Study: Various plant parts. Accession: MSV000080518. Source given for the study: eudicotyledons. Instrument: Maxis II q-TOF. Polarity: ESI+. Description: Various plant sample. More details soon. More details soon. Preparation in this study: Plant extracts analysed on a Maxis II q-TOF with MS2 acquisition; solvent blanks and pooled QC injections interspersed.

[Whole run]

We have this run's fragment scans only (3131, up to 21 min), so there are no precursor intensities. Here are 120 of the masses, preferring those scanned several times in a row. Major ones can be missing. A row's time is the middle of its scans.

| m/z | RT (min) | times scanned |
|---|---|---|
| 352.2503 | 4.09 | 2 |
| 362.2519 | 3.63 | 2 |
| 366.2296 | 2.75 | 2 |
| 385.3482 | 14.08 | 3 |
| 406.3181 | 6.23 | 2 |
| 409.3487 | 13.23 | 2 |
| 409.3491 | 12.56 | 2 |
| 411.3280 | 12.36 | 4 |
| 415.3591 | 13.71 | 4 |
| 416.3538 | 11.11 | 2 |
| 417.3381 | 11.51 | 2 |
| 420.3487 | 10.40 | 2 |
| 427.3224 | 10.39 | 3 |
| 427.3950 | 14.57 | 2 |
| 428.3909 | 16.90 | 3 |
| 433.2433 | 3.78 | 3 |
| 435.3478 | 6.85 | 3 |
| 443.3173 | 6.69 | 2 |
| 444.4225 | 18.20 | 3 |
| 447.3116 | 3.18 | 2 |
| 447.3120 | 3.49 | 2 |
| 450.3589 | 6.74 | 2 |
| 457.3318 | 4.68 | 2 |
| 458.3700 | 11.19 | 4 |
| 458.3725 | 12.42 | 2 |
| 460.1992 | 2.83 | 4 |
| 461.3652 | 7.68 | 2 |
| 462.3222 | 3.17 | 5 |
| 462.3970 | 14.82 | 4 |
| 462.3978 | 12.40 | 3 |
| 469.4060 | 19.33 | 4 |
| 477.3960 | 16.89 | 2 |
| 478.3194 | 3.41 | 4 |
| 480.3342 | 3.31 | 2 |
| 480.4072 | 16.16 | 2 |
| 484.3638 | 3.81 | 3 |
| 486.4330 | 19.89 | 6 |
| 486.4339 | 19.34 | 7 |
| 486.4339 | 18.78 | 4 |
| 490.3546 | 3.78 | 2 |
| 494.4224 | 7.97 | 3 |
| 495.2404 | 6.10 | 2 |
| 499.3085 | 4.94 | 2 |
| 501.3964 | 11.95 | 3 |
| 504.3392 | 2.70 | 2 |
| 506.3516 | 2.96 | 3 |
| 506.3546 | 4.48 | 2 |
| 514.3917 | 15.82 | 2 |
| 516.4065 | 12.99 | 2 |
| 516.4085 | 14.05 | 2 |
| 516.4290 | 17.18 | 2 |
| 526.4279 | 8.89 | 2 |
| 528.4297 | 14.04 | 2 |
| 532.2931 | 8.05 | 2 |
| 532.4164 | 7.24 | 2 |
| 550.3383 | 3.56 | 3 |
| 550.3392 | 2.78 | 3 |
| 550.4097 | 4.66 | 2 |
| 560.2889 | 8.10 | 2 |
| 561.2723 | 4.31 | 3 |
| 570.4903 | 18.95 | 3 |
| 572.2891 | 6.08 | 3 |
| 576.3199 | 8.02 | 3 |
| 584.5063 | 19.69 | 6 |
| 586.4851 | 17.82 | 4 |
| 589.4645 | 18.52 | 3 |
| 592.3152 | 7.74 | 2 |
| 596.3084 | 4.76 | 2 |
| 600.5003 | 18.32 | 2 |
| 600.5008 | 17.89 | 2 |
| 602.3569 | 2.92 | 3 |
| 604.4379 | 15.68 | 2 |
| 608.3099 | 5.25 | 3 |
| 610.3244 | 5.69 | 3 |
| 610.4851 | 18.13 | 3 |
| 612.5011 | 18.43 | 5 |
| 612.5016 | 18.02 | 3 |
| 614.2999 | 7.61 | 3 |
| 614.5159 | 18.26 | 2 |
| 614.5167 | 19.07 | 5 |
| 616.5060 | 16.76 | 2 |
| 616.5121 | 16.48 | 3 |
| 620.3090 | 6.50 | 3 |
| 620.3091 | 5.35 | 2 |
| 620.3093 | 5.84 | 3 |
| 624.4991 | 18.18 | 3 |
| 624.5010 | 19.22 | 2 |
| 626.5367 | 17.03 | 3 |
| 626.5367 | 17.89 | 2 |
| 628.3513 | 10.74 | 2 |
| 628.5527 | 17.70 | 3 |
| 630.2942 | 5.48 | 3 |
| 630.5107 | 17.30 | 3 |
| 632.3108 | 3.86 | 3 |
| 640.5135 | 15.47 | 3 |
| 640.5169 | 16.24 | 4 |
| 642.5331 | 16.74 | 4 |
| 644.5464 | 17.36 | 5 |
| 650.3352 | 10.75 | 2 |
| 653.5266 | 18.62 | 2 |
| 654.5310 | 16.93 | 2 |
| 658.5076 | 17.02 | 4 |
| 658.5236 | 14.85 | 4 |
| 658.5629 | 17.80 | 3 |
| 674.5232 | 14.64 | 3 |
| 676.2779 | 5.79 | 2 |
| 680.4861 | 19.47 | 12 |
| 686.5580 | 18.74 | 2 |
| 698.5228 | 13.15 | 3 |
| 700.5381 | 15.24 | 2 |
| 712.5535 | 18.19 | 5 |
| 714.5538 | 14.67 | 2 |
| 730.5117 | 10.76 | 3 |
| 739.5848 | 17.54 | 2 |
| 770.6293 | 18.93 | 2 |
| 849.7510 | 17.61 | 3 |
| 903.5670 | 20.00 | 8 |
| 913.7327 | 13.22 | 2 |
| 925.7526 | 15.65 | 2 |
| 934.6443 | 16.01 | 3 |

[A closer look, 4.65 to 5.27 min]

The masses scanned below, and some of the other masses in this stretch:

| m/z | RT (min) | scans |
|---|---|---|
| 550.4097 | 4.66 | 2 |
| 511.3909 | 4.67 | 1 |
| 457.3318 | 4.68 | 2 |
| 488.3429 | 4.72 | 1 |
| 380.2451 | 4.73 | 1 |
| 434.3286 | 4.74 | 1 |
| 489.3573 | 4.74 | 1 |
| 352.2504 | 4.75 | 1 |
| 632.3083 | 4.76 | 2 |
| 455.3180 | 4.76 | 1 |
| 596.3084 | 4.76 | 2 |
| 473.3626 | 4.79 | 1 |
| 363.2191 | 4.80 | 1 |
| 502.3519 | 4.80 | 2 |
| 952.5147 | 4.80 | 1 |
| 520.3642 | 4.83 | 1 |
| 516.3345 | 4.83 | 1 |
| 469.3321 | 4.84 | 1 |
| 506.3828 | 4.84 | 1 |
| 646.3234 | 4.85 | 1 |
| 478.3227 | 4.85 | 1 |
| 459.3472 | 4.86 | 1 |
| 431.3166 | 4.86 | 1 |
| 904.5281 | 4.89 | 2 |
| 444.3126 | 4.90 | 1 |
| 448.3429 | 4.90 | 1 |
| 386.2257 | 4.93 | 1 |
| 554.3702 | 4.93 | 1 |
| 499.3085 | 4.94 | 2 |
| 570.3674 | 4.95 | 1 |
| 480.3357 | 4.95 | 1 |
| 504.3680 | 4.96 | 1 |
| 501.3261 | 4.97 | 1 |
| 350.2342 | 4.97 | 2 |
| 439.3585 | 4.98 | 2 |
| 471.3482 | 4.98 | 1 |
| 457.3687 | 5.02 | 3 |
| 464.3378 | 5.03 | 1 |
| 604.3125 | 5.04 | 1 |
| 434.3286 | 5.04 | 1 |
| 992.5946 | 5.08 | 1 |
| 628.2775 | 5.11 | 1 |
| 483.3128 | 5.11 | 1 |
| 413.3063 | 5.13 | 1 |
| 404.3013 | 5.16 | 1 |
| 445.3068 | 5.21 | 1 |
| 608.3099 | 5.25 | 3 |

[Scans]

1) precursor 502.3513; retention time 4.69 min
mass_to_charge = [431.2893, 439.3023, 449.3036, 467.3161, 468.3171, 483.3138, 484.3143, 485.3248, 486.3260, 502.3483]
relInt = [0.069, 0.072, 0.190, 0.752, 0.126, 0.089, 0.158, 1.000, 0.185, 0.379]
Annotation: Likely formula C30H44O5 ([M+NH4]+, ion C30H48NO5+).

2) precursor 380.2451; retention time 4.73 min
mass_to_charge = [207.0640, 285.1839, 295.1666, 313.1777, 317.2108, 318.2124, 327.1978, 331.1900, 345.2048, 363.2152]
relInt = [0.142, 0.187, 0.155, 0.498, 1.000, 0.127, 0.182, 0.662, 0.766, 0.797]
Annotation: Likely formula C21H30O5 ([M+NH4]+, ion C21H34NO5+).

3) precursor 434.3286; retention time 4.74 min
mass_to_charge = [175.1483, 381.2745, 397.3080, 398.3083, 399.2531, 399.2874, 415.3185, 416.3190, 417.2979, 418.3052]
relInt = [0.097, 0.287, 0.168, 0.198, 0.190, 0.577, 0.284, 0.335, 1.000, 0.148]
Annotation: Composition C26H44NO4+; not identified further.
Structure candidates for C26H40O4 [M+NH4]+, most likely first:
  CC=C1C(=O)C2C(CCC3(C)C(C(C)CCC(=O)O)CCC23)C2(C)CCC(O)CC12: 8%
  CCC1C(=O)C2C3CCC(C(C)CCC(=O)O)C3(C)CCC2C2(C)CCC(=O)CC12 (in silico): 5%
  CC(CCC(=O)O)C1CCC2C3C(CC(=O)C12C)C1(C)CCC(=O)CC1CC3(C)C: 5%
  other: 82%

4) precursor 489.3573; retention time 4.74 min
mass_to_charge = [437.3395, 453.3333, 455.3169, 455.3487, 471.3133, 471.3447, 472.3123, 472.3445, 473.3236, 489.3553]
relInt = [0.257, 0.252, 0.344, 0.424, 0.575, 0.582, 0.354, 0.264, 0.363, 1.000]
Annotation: Neutral losses: H2O to 471.3447, 2 H2O to 453.3333. Tentative composition C30H49O5+. This scan alone may not settle the call.

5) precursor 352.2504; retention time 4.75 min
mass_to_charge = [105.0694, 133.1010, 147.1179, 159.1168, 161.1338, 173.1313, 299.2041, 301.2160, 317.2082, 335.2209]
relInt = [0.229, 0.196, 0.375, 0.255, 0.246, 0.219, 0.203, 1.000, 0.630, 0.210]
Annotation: Likely formula C20H30O4 ([M+NH4]+, ion C20H34NO4+).

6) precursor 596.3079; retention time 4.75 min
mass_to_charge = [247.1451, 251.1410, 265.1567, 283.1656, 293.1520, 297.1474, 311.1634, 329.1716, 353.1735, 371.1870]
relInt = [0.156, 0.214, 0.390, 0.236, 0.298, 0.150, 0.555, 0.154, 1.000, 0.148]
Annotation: Likely formula C30H42O11 ([M+NH4]+, ion C30H46NO11+).

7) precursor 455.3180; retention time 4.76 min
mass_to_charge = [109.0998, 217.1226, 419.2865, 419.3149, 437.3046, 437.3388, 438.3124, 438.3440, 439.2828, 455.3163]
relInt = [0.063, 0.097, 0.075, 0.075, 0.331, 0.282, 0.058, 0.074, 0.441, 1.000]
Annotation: Assigned ions: 439.2828 C28H39O4+, 437.3046 C29H41O3+, 217.1226 C14H17O2+. Composition C29H43O4+; not identified further.

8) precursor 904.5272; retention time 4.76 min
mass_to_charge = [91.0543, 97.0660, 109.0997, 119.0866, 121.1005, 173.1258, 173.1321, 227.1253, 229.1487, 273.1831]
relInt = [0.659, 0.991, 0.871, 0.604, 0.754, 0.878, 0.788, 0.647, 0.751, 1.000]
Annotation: Tentative composition C45H78NO17+. This scan alone may not settle the call.

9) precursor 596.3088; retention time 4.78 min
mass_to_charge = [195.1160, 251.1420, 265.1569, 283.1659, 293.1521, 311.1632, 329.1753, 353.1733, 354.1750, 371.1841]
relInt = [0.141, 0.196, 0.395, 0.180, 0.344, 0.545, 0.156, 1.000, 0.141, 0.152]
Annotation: Fragments: 329.1753 C20H25O4+, 311.1632 C20H23O3+, 293.1521 C20H21O2+, 251.1420 C18H19O+. Likely formula C30H42O11 ([M+NH4]+, ion C30H46NO11+).

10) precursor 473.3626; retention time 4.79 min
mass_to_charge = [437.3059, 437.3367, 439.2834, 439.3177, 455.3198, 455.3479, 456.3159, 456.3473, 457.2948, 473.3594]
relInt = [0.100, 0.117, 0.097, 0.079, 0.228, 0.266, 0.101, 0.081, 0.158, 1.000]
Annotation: Composition C30H49O4+; not identified further. This scan alone may not settle the call.

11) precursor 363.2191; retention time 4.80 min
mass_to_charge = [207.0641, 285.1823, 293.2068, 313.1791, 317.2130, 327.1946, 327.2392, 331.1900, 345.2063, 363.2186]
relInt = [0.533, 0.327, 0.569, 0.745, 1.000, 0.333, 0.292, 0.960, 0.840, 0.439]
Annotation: Elutes with scan 2, and the two masses fit one molecule, C21H30O5, as [M+NH4]+ there and [M+H]+ here. That would make the ion C21H31O5+.

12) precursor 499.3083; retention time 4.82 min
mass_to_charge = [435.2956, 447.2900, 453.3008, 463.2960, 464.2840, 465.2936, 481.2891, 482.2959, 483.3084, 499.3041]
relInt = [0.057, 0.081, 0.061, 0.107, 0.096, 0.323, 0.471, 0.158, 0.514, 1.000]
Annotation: Neutral losses: CH2O2 to 453.3008. Tentative composition C30H43O6+.

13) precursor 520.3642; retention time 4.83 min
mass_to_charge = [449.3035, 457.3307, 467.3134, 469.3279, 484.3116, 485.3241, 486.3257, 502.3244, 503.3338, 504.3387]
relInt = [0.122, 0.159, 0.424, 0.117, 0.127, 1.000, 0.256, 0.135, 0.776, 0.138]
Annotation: Neutral losses: NH3 to 503.3338, H2O + NH3 to 485.3241. Formula candidates: C25H50N3O8+ 0.09.

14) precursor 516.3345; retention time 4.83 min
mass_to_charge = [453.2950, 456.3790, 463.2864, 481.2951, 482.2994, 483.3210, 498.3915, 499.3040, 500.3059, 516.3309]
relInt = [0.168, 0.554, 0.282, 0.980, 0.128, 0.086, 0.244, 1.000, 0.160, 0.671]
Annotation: Neutral losses: NH3 to 499.3040, H2O + NH3 to 481.2951. Likely formula C30H42O6 ([M+NH4]+, ion C30H46NO6+).

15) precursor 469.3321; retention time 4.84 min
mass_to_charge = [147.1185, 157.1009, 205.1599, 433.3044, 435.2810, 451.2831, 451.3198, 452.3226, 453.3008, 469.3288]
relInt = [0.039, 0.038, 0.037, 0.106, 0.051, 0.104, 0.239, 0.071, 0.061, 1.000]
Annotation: Neutral losses: H2O to 451.3198. Composition C30H45O4+; not identified further.

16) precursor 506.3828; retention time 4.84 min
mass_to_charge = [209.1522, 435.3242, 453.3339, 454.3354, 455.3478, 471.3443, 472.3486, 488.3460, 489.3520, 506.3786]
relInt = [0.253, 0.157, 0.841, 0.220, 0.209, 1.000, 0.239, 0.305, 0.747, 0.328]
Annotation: Neutral losses: NH3 to 489.3520, H2O + NH3 to 471.3443.

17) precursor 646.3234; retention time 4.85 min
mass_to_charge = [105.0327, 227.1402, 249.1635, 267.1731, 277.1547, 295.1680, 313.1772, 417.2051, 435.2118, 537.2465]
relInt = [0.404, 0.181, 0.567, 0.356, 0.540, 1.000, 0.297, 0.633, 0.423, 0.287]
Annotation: Composition C34H48NO11+; not identified further.

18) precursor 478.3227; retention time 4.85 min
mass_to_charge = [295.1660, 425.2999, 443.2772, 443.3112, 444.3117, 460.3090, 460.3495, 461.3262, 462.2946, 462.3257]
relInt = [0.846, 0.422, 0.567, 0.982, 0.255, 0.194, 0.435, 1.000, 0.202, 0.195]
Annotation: Neutral losses: H2O to 460.3090.

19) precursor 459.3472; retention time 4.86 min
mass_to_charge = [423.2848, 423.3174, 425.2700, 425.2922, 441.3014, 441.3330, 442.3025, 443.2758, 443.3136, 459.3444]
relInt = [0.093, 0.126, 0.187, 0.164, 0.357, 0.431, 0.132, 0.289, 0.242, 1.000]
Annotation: Neutral losses: H2O to 441.3330.

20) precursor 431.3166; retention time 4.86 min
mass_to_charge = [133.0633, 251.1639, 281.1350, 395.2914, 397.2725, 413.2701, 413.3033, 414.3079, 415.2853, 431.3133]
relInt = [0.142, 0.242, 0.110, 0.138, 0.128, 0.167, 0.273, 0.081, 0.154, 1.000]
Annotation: Neutral losses: H2O to 413.3033. Tentative composition C27H43O4+.

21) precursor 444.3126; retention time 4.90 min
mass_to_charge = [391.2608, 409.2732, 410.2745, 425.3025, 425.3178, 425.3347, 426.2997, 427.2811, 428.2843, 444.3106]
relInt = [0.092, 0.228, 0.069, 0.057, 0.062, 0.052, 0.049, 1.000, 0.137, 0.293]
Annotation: Neutral losses: H2O + NH3 to 409.2732. Tentative composition C27H42NO4+. The call may need more than this one scan.

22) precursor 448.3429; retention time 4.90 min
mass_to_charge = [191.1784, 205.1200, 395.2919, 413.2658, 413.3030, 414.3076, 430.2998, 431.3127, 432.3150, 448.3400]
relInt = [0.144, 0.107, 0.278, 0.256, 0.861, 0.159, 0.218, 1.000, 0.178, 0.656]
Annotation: Neutral losses: NH3 to 431.3127, H2O + NH3 to 413.3030. Tentative composition C27H46NO4+. This ion alone may not settle the call.

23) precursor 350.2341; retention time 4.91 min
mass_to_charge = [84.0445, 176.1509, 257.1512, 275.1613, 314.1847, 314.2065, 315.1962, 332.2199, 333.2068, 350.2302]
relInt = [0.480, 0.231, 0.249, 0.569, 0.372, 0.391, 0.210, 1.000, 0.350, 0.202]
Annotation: Composition C20H32NO4+; not identified further.

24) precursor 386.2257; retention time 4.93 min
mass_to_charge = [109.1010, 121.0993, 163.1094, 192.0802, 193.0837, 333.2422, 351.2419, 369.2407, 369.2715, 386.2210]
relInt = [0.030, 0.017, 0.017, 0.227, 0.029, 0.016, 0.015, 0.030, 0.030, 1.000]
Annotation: Tentative composition C25H28N3O+.
Structure candidates for C25H27N3O [M+H]+, most likely first:
  CCCCC1=NC2(CCCC2)C(=O)N1Cc1ccc(-c2ccccc2C#N)cc1: 42%
  other: 58%

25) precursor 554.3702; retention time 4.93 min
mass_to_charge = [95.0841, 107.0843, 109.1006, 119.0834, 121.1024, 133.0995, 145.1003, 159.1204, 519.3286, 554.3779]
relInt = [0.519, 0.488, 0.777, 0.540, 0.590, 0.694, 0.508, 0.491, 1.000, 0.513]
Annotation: Neutral losses: H2O + NH3 to 519.3286. Small ions: 145.1003 C11H13+, 109.1006 C8H13+.

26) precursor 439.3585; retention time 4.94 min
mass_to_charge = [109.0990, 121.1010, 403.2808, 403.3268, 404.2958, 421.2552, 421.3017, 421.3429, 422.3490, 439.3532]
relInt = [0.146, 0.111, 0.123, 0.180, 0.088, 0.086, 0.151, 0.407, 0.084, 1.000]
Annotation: No annotation.

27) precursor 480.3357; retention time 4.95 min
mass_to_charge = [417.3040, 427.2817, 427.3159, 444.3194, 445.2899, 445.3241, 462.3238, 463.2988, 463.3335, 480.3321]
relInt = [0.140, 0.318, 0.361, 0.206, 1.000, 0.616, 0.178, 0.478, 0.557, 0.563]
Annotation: Neutral losses: H2O to 462.3238.

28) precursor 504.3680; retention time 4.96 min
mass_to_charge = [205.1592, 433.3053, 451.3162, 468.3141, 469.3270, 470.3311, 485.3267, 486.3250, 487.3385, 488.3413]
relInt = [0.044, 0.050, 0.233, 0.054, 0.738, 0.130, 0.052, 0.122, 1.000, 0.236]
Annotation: Neutral losses: NH3 to 487.3385, H2O + NH3 to 469.3270. Formula candidates: C25H50N3O7+ 0.29.

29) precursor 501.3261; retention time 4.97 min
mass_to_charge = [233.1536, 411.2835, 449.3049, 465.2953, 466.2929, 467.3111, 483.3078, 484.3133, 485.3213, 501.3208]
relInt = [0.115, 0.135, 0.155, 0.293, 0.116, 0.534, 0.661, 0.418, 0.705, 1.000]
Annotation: Tentative composition C30H45O6+. This scan alone may not settle the call.

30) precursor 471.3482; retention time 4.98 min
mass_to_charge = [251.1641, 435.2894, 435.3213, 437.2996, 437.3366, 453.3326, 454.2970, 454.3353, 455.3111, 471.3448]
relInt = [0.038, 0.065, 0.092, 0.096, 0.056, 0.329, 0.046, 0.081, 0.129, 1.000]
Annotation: Composition C30H47O4+; not identified further.

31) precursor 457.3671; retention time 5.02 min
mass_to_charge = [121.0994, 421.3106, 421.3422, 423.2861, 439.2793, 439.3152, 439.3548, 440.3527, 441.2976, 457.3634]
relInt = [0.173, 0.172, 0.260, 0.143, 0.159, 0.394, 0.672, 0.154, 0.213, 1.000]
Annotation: Neutral losses: H2O to 439.3548, 2 H2O to 421.3422.

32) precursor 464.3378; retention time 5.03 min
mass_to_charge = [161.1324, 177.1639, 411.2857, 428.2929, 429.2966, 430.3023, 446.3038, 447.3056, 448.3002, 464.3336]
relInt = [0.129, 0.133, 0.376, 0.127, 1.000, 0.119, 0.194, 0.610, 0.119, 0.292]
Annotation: Composition C27H46NO5+; not identified further. This scan alone may not settle the call.

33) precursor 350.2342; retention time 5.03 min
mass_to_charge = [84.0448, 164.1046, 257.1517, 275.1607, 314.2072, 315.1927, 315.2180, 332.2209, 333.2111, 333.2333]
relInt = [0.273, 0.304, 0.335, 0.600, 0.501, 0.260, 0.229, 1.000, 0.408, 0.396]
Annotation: Neutral losses: H2O to 332.2209. Composition C20H32NO4+; not identified further.

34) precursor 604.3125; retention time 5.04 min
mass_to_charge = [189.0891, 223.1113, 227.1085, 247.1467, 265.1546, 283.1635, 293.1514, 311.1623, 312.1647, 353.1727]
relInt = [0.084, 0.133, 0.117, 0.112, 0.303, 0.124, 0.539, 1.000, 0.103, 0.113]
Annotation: Likely formula C32H42O10 ([M+NH4]+, ion C32H46NO10+). Class: Prenol lipids.

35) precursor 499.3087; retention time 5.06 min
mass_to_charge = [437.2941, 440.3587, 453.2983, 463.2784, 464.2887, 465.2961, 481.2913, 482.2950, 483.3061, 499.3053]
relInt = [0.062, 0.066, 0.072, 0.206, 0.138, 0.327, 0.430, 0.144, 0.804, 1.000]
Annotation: Tentative composition C30H43O6+.

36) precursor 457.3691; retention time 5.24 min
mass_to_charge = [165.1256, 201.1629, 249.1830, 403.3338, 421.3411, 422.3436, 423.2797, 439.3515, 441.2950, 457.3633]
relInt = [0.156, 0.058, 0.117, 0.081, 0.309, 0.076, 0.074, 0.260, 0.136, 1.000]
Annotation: Neutral losses: 3 H2O to 403.3338.

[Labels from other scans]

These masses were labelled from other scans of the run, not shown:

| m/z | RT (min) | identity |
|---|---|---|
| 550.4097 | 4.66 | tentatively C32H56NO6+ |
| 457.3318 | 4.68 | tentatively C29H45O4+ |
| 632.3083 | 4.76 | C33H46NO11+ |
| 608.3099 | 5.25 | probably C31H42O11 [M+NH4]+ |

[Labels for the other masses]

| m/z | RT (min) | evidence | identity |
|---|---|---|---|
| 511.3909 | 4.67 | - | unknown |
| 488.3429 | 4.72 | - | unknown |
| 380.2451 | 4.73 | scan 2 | probably C21H30O5 [M+NH4]+ |
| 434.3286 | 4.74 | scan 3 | C26H44NO4+ |
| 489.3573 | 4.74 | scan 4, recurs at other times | tentatively C30H49O5+ (perhaps background, or a peak's tail) |
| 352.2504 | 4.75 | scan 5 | probably C20H30O4 [M+NH4]+ |
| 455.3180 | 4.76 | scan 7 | C29H43O4+ |
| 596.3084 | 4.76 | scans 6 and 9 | probably C30H42O11 [M+NH4]+ |
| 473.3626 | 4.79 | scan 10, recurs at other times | probably C30H49O4+ (perhaps background, or a peak's tail) |
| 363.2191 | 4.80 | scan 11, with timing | probably [M+H]+ of the molecule that gives 380.2451 (C21H30O5) |
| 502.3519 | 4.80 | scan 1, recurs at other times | probably C30H44O5 [M+NH4]+ (perhaps background, or a peak's tail) |
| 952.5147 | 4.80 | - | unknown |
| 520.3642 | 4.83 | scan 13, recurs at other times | unknown (perhaps background, or a peak's tail) |
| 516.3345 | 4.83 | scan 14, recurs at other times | probably C30H42O6 [M+NH4]+ (perhaps background, or a peak's tail) |
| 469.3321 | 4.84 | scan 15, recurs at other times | probably C30H45O4+ (perhaps background, or a peak's tail) |
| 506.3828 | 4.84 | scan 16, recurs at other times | unknown (perhaps background, or a peak's tail) |
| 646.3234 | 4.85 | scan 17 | C34H48NO11+ |
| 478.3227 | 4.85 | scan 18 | unknown |
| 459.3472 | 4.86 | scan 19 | unknown |
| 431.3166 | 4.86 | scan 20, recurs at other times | tentatively C27H43O4+ (perhaps background, or a peak's tail) |
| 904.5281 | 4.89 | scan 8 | tentatively C45H78NO17+ |
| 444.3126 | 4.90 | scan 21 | tentatively C27H42NO4+ |
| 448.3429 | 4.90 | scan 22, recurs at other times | tentatively C27H46NO4+ (perhaps background, or a peak's tail) |
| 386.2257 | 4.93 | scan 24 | tentatively C25H28N3O+ |
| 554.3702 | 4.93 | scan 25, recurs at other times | unknown (perhaps background, or a peak's tail) |
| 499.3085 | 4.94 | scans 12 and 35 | tentatively C30H43O6+ |
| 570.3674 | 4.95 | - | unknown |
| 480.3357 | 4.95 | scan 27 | unknown |
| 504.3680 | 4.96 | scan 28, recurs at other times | unknown (perhaps background, or a peak's tail) |
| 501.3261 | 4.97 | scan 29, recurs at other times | tentatively C30H45O6+ (perhaps background, or a peak's tail) |
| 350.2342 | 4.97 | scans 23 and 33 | C20H32NO4+ |
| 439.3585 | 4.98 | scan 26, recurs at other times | unknown (perhaps background, or a peak's tail) |
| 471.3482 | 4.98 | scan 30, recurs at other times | probably C30H47O4+ (perhaps background, or a peak's tail) |
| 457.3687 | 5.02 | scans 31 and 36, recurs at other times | unknown (perhaps background, or a peak's tail) |
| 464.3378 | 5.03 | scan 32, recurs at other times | probably C27H46NO5+ (perhaps background, or a peak's tail) |
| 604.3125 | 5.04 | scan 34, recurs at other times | probably C32H42O10 [M+NH4]+ (perhaps background, or a peak's tail) |
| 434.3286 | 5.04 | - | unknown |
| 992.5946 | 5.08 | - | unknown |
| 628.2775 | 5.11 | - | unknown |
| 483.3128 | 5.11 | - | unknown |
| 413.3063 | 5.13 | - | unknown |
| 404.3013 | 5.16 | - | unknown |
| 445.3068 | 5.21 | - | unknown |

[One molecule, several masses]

- At 4.73 min, 2 masses probably come from one molecule, C21H30O5: 380.2451 [M+NH4]+ and 363.2191 [M+H]+.